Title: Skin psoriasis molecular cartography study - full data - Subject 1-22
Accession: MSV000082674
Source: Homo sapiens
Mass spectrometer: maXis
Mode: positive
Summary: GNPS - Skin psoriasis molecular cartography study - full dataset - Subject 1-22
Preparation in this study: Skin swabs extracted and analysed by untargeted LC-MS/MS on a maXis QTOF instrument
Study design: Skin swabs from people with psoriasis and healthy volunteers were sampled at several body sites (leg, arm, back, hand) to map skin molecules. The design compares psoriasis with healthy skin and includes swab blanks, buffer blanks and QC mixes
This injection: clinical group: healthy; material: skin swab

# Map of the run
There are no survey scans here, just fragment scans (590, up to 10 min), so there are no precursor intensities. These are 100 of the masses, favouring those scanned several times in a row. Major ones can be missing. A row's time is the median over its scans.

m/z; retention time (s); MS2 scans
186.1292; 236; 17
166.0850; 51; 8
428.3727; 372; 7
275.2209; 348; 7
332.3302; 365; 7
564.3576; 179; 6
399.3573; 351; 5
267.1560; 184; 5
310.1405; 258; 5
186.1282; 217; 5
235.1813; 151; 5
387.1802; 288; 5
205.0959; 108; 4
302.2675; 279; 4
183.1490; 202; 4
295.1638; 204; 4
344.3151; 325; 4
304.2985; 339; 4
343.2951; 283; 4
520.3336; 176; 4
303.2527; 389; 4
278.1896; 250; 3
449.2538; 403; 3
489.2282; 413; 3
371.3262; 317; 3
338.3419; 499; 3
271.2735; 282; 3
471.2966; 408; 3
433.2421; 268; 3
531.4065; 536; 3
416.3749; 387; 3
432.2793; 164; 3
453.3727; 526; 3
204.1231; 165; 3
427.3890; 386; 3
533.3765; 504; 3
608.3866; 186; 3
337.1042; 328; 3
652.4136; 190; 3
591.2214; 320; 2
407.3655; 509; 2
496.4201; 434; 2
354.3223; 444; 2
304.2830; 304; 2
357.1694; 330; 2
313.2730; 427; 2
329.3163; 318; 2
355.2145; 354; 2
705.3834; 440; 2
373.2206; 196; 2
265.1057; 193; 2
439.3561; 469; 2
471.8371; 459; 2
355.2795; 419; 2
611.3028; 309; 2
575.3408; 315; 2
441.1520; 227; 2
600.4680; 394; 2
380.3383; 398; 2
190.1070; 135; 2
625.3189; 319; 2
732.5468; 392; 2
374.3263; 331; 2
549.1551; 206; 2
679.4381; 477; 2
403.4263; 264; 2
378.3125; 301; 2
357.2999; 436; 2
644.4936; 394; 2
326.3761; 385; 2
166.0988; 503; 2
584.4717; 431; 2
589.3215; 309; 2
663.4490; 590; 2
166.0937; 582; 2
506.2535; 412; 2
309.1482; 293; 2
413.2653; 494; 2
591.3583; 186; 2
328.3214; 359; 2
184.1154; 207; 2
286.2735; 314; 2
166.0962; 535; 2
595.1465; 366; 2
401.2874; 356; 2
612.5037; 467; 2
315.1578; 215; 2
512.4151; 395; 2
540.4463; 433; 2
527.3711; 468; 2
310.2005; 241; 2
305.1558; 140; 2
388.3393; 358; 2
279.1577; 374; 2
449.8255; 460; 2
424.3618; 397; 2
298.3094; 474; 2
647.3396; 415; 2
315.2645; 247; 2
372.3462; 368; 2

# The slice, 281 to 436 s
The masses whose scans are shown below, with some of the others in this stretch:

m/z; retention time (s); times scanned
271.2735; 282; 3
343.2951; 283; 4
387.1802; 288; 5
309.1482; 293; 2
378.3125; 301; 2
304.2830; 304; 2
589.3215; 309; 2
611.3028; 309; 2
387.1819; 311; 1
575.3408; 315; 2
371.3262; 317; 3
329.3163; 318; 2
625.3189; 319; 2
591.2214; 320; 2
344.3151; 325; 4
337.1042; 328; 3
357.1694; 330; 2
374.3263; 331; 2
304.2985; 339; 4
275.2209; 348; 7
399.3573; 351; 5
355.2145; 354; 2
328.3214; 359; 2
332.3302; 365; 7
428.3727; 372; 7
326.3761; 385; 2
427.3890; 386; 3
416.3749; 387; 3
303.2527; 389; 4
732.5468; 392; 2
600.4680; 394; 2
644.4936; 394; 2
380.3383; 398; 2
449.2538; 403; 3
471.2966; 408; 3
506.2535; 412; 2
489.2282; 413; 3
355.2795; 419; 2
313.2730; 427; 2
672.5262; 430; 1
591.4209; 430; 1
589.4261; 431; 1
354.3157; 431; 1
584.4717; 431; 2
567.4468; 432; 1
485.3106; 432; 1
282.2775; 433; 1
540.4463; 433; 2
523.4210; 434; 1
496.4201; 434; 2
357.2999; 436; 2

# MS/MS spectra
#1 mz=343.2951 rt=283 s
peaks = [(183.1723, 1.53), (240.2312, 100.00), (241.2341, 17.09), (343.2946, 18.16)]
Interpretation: The ion is C19H39N2O3+. Likely class: Carboxylic acids and derivatives.
Annotated peaks:
  m/z 343.2946 precursor
  m/z 240.2312 C15H30NO+ loss of C4H9NO2

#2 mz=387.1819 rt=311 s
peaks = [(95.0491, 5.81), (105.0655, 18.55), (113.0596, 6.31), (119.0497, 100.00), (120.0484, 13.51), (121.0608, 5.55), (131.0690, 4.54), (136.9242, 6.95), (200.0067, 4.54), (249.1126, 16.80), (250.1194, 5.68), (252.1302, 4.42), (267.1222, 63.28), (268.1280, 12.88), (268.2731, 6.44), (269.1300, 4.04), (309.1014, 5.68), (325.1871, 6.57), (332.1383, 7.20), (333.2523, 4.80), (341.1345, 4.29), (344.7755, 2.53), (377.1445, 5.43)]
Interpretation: C22H27O6+; most likely C22H26O6 as [M+H]+. No structure assigned. Likely class: Benzene and substituted derivatives.
Candidates for C22H26O6 [M+H]+, with the chance of each:
  Cc1ccc(C2OC3COC(c4ccc(C)cc4)OC3C(C(O)CO)O2)cc1: 25%
  Cc1ccc(C2OCC(C(O)C(O)C3COC(c4ccc(C)cc4)O3)O2)cc1: 15%
  not listed: 60%
Annotated peaks:
  m/z 267.1222 C14H19O5+ loss of C8H8O
  m/z 249.1126 C14H17O4+ loss of C8H10O2
  m/z 131.0690 C6H11O3+
  m/z 119.0497 C8H7O+
  m/z 113.0596 C6H9O2+
  m/z 95.0491 C6H7O+

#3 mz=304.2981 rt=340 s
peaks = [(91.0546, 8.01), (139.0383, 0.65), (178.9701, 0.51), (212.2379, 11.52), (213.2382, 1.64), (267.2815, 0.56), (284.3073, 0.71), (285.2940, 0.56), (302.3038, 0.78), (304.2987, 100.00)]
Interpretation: [M]+ of C21H38N: Benzododecinium, CCCCCCCCCCCC[N+](C)(C)Cc1ccccc1, or an isomer much like it.
Annotated peaks:
  m/z 304.2987 precursor
  m/z 212.2379 C14H30N+ loss of C7H8
  m/z 91.0546 C7H7+

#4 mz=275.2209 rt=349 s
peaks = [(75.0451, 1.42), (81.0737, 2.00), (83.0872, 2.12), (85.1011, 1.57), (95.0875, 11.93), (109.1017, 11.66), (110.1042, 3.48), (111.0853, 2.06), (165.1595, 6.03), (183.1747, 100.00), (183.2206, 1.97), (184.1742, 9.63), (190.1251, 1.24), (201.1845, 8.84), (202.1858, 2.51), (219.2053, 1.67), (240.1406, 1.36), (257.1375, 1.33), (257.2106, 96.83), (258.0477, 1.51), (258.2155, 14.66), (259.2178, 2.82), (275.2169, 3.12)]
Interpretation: [M+H]+ of MG 12:0, C15H30O4.
Annotated peaks:
  m/z 257.2106 C15H29O3+ loss of H2O
  m/z 201.1845 C12H25O2+ loss of C3H6O2
  m/z 183.1747 C12H23O+ loss of C3H8O3
  m/z 109.1017 C8H13+

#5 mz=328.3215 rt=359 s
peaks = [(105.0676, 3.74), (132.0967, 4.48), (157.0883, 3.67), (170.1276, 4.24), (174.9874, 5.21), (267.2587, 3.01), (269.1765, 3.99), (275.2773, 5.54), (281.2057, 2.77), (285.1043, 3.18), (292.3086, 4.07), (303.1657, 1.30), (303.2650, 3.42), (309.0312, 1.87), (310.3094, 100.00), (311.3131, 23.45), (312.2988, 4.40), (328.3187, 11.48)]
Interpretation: The ion is C20H42NO2+.
Candidates for C20H41NO2 [M+H]+, with the chance of each:
  N,N-Dimethylsphingosine, CCCCCCCCCCCCCC=CC(O)C(CO)N(C)C: 6%
  NAE 18:0, CCCCCCCCCCCCCCCCCC(=O)NCCO: 3%
  6-(tetradecylamino)hexanoic acid, CCCCCCCCCCCCCCNCCCCCC(=O)O: 3%
  not listed: 88%
Annotated peaks:
  m/z 328.3187 precursor
  m/z 310.3094 C20H40NO+ loss of H2O

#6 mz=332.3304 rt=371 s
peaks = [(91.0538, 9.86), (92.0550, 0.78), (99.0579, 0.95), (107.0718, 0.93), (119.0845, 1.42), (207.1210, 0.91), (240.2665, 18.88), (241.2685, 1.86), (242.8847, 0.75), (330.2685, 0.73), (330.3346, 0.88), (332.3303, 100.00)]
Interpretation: [M]+ of C23H42N: Benzyl-dimethyl-tetradecylammonium, CCCCCCCCCCCCCC[N+](C)(C)Cc1ccccc1, or an isomer much like it.
Annotated peaks:
  m/z 332.3303 precursor
  m/z 240.2665 C16H34N+ loss of C7H8
  m/z 119.0845 C9H11+
  m/z 91.0538 C7H7+

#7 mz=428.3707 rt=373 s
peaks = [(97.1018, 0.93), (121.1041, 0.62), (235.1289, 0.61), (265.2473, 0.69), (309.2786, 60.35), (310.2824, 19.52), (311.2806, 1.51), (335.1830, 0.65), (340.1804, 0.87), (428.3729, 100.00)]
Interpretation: The ion is C25H50NO4+.
Candidates for C25H50NO4 [M]+, with the chance of each:
  CCCCCCCCC=CCCCCCCCC(=O)OCC[N+](C)(CCO)CCO: 23%
  not listed: 77%
Annotated peaks:
  m/z 428.3729 precursor
  m/z 309.2786 C20H37O2+ loss of C5H13NO2

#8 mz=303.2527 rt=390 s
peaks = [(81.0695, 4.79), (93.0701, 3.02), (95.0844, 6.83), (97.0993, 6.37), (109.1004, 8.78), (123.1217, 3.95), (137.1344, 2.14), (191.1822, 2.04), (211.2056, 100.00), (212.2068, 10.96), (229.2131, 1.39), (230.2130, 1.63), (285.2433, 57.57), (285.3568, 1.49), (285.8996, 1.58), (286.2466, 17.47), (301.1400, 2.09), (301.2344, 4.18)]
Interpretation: C17H34O4, seen as [M+H]+: MG 14:0.
Annotated peaks:
  m/z 285.2433 C17H33O3+ loss of H2O
  m/z 211.2056 C14H27O+ loss of C3H8O3
  m/z 109.1004 C8H13+
  m/z 95.0844 C7H11+
  m/z 81.0695 C6H9+

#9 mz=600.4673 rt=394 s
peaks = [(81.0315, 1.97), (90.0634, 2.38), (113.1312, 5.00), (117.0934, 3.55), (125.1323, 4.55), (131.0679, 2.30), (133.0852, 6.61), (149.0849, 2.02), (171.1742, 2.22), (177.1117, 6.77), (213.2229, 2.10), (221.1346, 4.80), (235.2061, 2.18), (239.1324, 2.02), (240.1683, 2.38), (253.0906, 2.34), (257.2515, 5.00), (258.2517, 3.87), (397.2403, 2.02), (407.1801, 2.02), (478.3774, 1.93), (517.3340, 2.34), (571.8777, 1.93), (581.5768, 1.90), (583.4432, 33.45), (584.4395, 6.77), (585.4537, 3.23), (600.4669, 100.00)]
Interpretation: The ion is C30H66NO10+.
Annotated peaks:
  m/z 600.4669 precursor
  m/z 584.4395 C29H62NO10+ loss of CH4
  m/z 583.4432 C30H63O10+ loss of NH3
  m/z 253.0906 C9H17O8+
  m/z 235.2061 C16H27O+
  m/z 177.1117 C8H17O4+
  m/z 171.1742 C11H23O+
  m/z 133.0852 C6H13O3+
  m/z 125.1323 C9H17+
  m/z 113.1312 C8H17+

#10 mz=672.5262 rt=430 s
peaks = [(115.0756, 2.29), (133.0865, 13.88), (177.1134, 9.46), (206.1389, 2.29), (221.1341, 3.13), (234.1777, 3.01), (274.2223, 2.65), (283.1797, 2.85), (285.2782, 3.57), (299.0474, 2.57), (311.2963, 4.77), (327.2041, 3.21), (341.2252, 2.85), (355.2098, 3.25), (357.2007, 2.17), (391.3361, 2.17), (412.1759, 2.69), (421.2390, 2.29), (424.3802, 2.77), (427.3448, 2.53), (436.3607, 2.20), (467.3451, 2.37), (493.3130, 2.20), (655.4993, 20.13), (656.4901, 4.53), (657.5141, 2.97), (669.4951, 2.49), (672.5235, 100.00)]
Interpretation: Ion formula probably C34H74NO11+. This scan alone may not settle the call.
Annotated peaks:
  m/z 672.5235 precursor
  m/z 656.4901 C33H70NO11+ loss of CH4
  m/z 655.4993 C34H71O11+ loss of NH3
  m/z 436.3607 C23H50NO6+
  m/z 355.2098 C19H31O6+
  m/z 327.2041 C17H29NO5+•
  m/z 311.2963 C20H39O2+
  m/z 285.2782 C18H37O2+
  m/z 283.1797 C15H25NO4+•
  m/z 206.1389 C9H20NO4+
  m/z 177.1134 C11H15NO+•
  m/z 133.0865 C6H13O3+
  m/z 115.0756 C6H11O2+

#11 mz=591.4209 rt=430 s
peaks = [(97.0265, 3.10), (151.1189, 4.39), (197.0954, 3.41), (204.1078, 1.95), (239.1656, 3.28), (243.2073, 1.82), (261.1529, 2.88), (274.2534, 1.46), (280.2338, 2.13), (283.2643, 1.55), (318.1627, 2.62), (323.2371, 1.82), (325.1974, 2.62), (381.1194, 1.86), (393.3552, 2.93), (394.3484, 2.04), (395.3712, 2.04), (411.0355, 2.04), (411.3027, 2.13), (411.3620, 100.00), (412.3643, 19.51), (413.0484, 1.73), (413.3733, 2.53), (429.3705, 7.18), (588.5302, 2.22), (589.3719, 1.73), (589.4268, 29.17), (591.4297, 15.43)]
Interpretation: C35H59O7+; most likely C35H58O7 as [M+H]+. No structure assigned.
Candidates for C35H58O7 [M+H]+, with the chance of each:
  CCC(CCC(C)C1CCC2C3C(=O)C=C4CC(OC5OC(CO)C(O)C(O)C5O)CCC4(C)C3CCC12C)C(C)C: 47%
  not listed: 53%
Annotated peaks:
  m/z 429.3705 C29H49O2+ loss of C6H10O5
  m/z 411.3620 C29H47O+ loss of C6H12O6

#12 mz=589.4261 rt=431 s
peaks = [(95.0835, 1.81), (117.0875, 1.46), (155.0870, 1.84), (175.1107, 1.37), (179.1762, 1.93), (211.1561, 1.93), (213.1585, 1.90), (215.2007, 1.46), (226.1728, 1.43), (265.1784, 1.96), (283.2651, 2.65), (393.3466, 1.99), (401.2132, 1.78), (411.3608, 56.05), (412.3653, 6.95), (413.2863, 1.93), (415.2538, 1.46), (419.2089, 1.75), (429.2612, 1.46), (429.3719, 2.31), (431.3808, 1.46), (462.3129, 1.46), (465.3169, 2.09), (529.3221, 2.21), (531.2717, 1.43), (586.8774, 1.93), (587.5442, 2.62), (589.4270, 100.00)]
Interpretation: [M+Na]+ of C30H62O9; a weak lead is CCCCCCCCCCCCCCOCCOCCOCCOCCOCCOCCOCCOCCO or something close to it. Another ion of the same compound would help confirm this.
Annotated peaks:
  m/z 589.4270 precursor
  m/z 283.2651 C18H35O2+

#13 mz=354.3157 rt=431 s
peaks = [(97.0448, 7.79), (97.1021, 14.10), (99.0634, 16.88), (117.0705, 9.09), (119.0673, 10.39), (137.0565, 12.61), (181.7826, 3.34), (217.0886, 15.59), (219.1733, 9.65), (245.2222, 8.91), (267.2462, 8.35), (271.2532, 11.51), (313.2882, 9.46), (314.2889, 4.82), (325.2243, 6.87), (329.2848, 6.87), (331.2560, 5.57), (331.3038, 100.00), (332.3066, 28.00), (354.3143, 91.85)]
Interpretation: By mass alone: 117.0705 C9H9+, 97.1021 C7H13+.

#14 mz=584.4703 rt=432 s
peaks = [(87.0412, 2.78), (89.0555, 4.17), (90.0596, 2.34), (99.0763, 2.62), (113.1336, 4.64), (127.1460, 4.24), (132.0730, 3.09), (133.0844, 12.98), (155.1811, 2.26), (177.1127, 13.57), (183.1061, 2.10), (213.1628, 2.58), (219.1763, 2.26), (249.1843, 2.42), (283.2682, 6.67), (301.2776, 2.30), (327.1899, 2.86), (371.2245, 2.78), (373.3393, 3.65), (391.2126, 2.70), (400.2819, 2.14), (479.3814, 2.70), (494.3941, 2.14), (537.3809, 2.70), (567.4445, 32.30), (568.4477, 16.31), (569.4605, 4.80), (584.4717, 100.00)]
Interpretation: Elutes with scan 12, and together they fit one molecule, C30H62O9, as [M+Na]+ there and [M+NH4]+ here. [M+NH4]+ of C30H62O9; probably CCCCCCCCCCCCCCOCCOCCOCCOCCOCCOCCOCCOCCO or a near isomer.

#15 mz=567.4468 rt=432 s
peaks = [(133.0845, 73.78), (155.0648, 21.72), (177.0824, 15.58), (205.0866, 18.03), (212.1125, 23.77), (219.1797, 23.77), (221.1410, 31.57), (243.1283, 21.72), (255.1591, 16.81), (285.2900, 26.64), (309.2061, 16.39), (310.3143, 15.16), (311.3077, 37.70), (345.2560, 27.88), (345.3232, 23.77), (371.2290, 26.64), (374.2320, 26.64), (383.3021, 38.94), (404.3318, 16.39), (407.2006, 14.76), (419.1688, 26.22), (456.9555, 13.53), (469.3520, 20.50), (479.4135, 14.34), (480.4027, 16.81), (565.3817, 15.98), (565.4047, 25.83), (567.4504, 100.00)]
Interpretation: Elutes with scan 14, and the two masses fit one molecule, C30H62O9, as [M+NH4]+ there and [M+H]+ here. The ion is then C30H63O9+.

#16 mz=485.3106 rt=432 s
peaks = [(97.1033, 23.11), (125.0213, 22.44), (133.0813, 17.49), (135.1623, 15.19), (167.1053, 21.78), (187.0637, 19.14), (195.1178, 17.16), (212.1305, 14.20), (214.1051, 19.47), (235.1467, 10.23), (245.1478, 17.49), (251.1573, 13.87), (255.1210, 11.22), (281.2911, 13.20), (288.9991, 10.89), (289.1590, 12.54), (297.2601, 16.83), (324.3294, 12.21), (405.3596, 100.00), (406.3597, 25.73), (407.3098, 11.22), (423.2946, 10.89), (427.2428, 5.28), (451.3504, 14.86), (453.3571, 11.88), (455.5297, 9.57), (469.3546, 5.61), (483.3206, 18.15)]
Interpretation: Ion formula probably C23H49O8S+. This scan alone may not settle the call. Some main peaks are unassigned, so the spectrum may be mixed.

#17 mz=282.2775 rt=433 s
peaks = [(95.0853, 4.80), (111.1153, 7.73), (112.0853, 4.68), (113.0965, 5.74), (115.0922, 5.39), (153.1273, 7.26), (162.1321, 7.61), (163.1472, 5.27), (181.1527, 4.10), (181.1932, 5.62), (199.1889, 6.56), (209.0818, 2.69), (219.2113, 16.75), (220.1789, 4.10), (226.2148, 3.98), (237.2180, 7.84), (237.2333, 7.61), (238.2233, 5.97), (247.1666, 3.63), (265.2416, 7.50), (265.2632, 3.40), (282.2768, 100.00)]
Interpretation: The ion is C18H36NO+. This scan alone may not settle the call.

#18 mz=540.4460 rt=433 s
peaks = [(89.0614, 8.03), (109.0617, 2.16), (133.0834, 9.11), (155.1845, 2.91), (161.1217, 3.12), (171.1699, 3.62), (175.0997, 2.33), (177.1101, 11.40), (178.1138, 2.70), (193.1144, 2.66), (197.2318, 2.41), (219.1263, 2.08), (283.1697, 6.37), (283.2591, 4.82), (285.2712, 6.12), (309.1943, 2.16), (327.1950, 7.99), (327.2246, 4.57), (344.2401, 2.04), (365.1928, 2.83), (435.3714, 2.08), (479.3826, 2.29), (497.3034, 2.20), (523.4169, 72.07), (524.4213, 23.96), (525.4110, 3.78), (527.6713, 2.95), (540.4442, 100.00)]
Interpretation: Ion formula probably C28H62NO8+. Another ion of the same compound would help confirm this.
Annotated peaks:
  m/z 540.4442 precursor
  m/z 523.4169 C28H59O8+ loss of NH3

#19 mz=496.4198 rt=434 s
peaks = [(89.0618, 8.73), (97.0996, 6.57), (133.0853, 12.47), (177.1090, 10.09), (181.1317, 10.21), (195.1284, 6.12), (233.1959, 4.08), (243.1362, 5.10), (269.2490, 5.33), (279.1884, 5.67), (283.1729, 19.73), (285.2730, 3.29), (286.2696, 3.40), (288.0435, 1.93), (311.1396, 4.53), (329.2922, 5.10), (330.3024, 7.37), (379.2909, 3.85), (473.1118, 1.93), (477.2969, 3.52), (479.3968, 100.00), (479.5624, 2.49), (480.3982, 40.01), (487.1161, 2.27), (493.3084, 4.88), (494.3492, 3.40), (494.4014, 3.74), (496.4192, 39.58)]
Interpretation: Ion formula probably C26H58NO7+. Another ion of the same compound would help confirm this.
Annotated peaks:
  m/z 496.4192 precursor
  m/z 479.3968 C26H55O7+ loss of NH3
  m/z 283.1729 C12H27O7+
  m/z 269.2490 C17H33O2+

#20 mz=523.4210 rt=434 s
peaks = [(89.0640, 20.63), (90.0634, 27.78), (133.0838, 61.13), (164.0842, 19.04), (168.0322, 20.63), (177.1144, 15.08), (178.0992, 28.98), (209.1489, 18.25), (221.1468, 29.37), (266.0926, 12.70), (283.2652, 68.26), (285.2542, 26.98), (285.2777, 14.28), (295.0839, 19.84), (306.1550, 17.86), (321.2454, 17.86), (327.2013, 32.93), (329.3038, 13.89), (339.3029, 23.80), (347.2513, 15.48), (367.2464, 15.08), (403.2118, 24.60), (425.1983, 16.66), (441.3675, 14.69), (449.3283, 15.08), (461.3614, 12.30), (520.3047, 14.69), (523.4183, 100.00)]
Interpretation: Ion formula probably C28H59O8+. This scan alone may not settle the call. Some main peaks are unassigned, so the spectrum may be mixed.

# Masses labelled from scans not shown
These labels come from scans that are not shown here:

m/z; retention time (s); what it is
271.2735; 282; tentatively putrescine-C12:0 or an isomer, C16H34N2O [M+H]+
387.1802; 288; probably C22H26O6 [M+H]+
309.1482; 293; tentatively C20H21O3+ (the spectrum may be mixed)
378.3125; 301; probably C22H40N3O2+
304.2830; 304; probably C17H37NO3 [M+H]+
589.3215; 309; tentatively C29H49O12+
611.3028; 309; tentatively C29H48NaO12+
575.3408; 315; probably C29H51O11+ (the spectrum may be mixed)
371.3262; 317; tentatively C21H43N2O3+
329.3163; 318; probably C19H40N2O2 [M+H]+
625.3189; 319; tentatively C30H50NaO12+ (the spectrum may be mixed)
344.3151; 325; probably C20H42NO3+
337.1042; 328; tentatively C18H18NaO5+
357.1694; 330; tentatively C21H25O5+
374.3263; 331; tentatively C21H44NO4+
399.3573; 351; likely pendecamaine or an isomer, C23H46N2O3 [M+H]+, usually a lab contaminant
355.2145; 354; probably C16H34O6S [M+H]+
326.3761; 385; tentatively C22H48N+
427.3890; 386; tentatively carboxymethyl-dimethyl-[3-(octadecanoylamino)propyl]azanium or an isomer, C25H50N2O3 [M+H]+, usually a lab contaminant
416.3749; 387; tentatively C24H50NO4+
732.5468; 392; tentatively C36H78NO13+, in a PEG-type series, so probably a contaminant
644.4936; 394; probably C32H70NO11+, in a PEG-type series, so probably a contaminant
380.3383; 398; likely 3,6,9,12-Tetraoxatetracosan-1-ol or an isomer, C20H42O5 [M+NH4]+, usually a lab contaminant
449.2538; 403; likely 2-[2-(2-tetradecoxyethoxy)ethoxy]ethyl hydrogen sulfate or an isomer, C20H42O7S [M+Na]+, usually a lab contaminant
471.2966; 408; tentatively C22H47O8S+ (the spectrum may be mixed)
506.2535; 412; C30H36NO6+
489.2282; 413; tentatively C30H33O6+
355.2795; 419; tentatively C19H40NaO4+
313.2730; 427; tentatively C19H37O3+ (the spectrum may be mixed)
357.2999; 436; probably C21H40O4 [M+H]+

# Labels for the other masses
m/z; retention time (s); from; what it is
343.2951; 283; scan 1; C19H39N2O3+
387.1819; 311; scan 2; probably C22H26O6 [M+H]+
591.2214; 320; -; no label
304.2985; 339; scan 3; Benzododecinium or an isomer, C21H38N [M]+, usually a lab contaminant
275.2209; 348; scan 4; MG 12:0, C15H30O4 [M+H]+
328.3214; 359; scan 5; C20H42NO2+
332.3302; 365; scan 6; Benzyl-dimethyl-tetradecylammonium or an isomer, C23H42N [M]+, usually a lab contaminant
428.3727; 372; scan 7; C25H50NO4+
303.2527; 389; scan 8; putatively MG 14:0, C17H34O4 [M+H]+
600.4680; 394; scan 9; C30H66NO10+, in a PEG-type series, so probably a contaminant
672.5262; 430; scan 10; tentatively C34H74NO11+
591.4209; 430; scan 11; probably C35H58O7 [M+H]+
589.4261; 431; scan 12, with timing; probably [M+Na]+ of the molecule that gives 584.4717 (likely CCCCCCCCCCCCCCOCCOCCOCCOCCOCCOCCOCCOCCO or an isomer), usually a lab contaminant
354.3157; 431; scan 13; no label
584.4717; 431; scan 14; likely CCCCCCCCCCCCCCOCCOCCOCCOCCOCCOCCOCCOCCO or an isomer, C30H62O9 [M+NH4]+, usually a lab contaminant
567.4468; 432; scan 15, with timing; probably [M+H]+ of the molecule that gives 584.4717 (likely CCCCCCCCCCCCCCOCCOCCOCCOCCOCCOCCOCCOCCO or an isomer), usually a lab contaminant
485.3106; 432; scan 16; tentatively C23H49O8S+ (the spectrum may be mixed)
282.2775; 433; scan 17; probably C18H36NO+
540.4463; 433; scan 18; tentatively C28H62NO8+, in a PEG-type series, so probably a contaminant
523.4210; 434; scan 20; tentatively C28H59O8+ (the spectrum may be mixed)
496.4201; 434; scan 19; tentatively C26H58NO7+, in a PEG-type series, so probably a contaminant

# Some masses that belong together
- At 431 s, 3 masses probably come from one molecule, likely CCCCCCCCCCCCCCOCCOCCOCCOCCOCCOCCOCCOCCO or an isomer (C30H62O9), usually a lab contaminant: 584.4717 [M+NH4]+, 567.4468 [M+H]+ and 589.4261 [M+Na]+.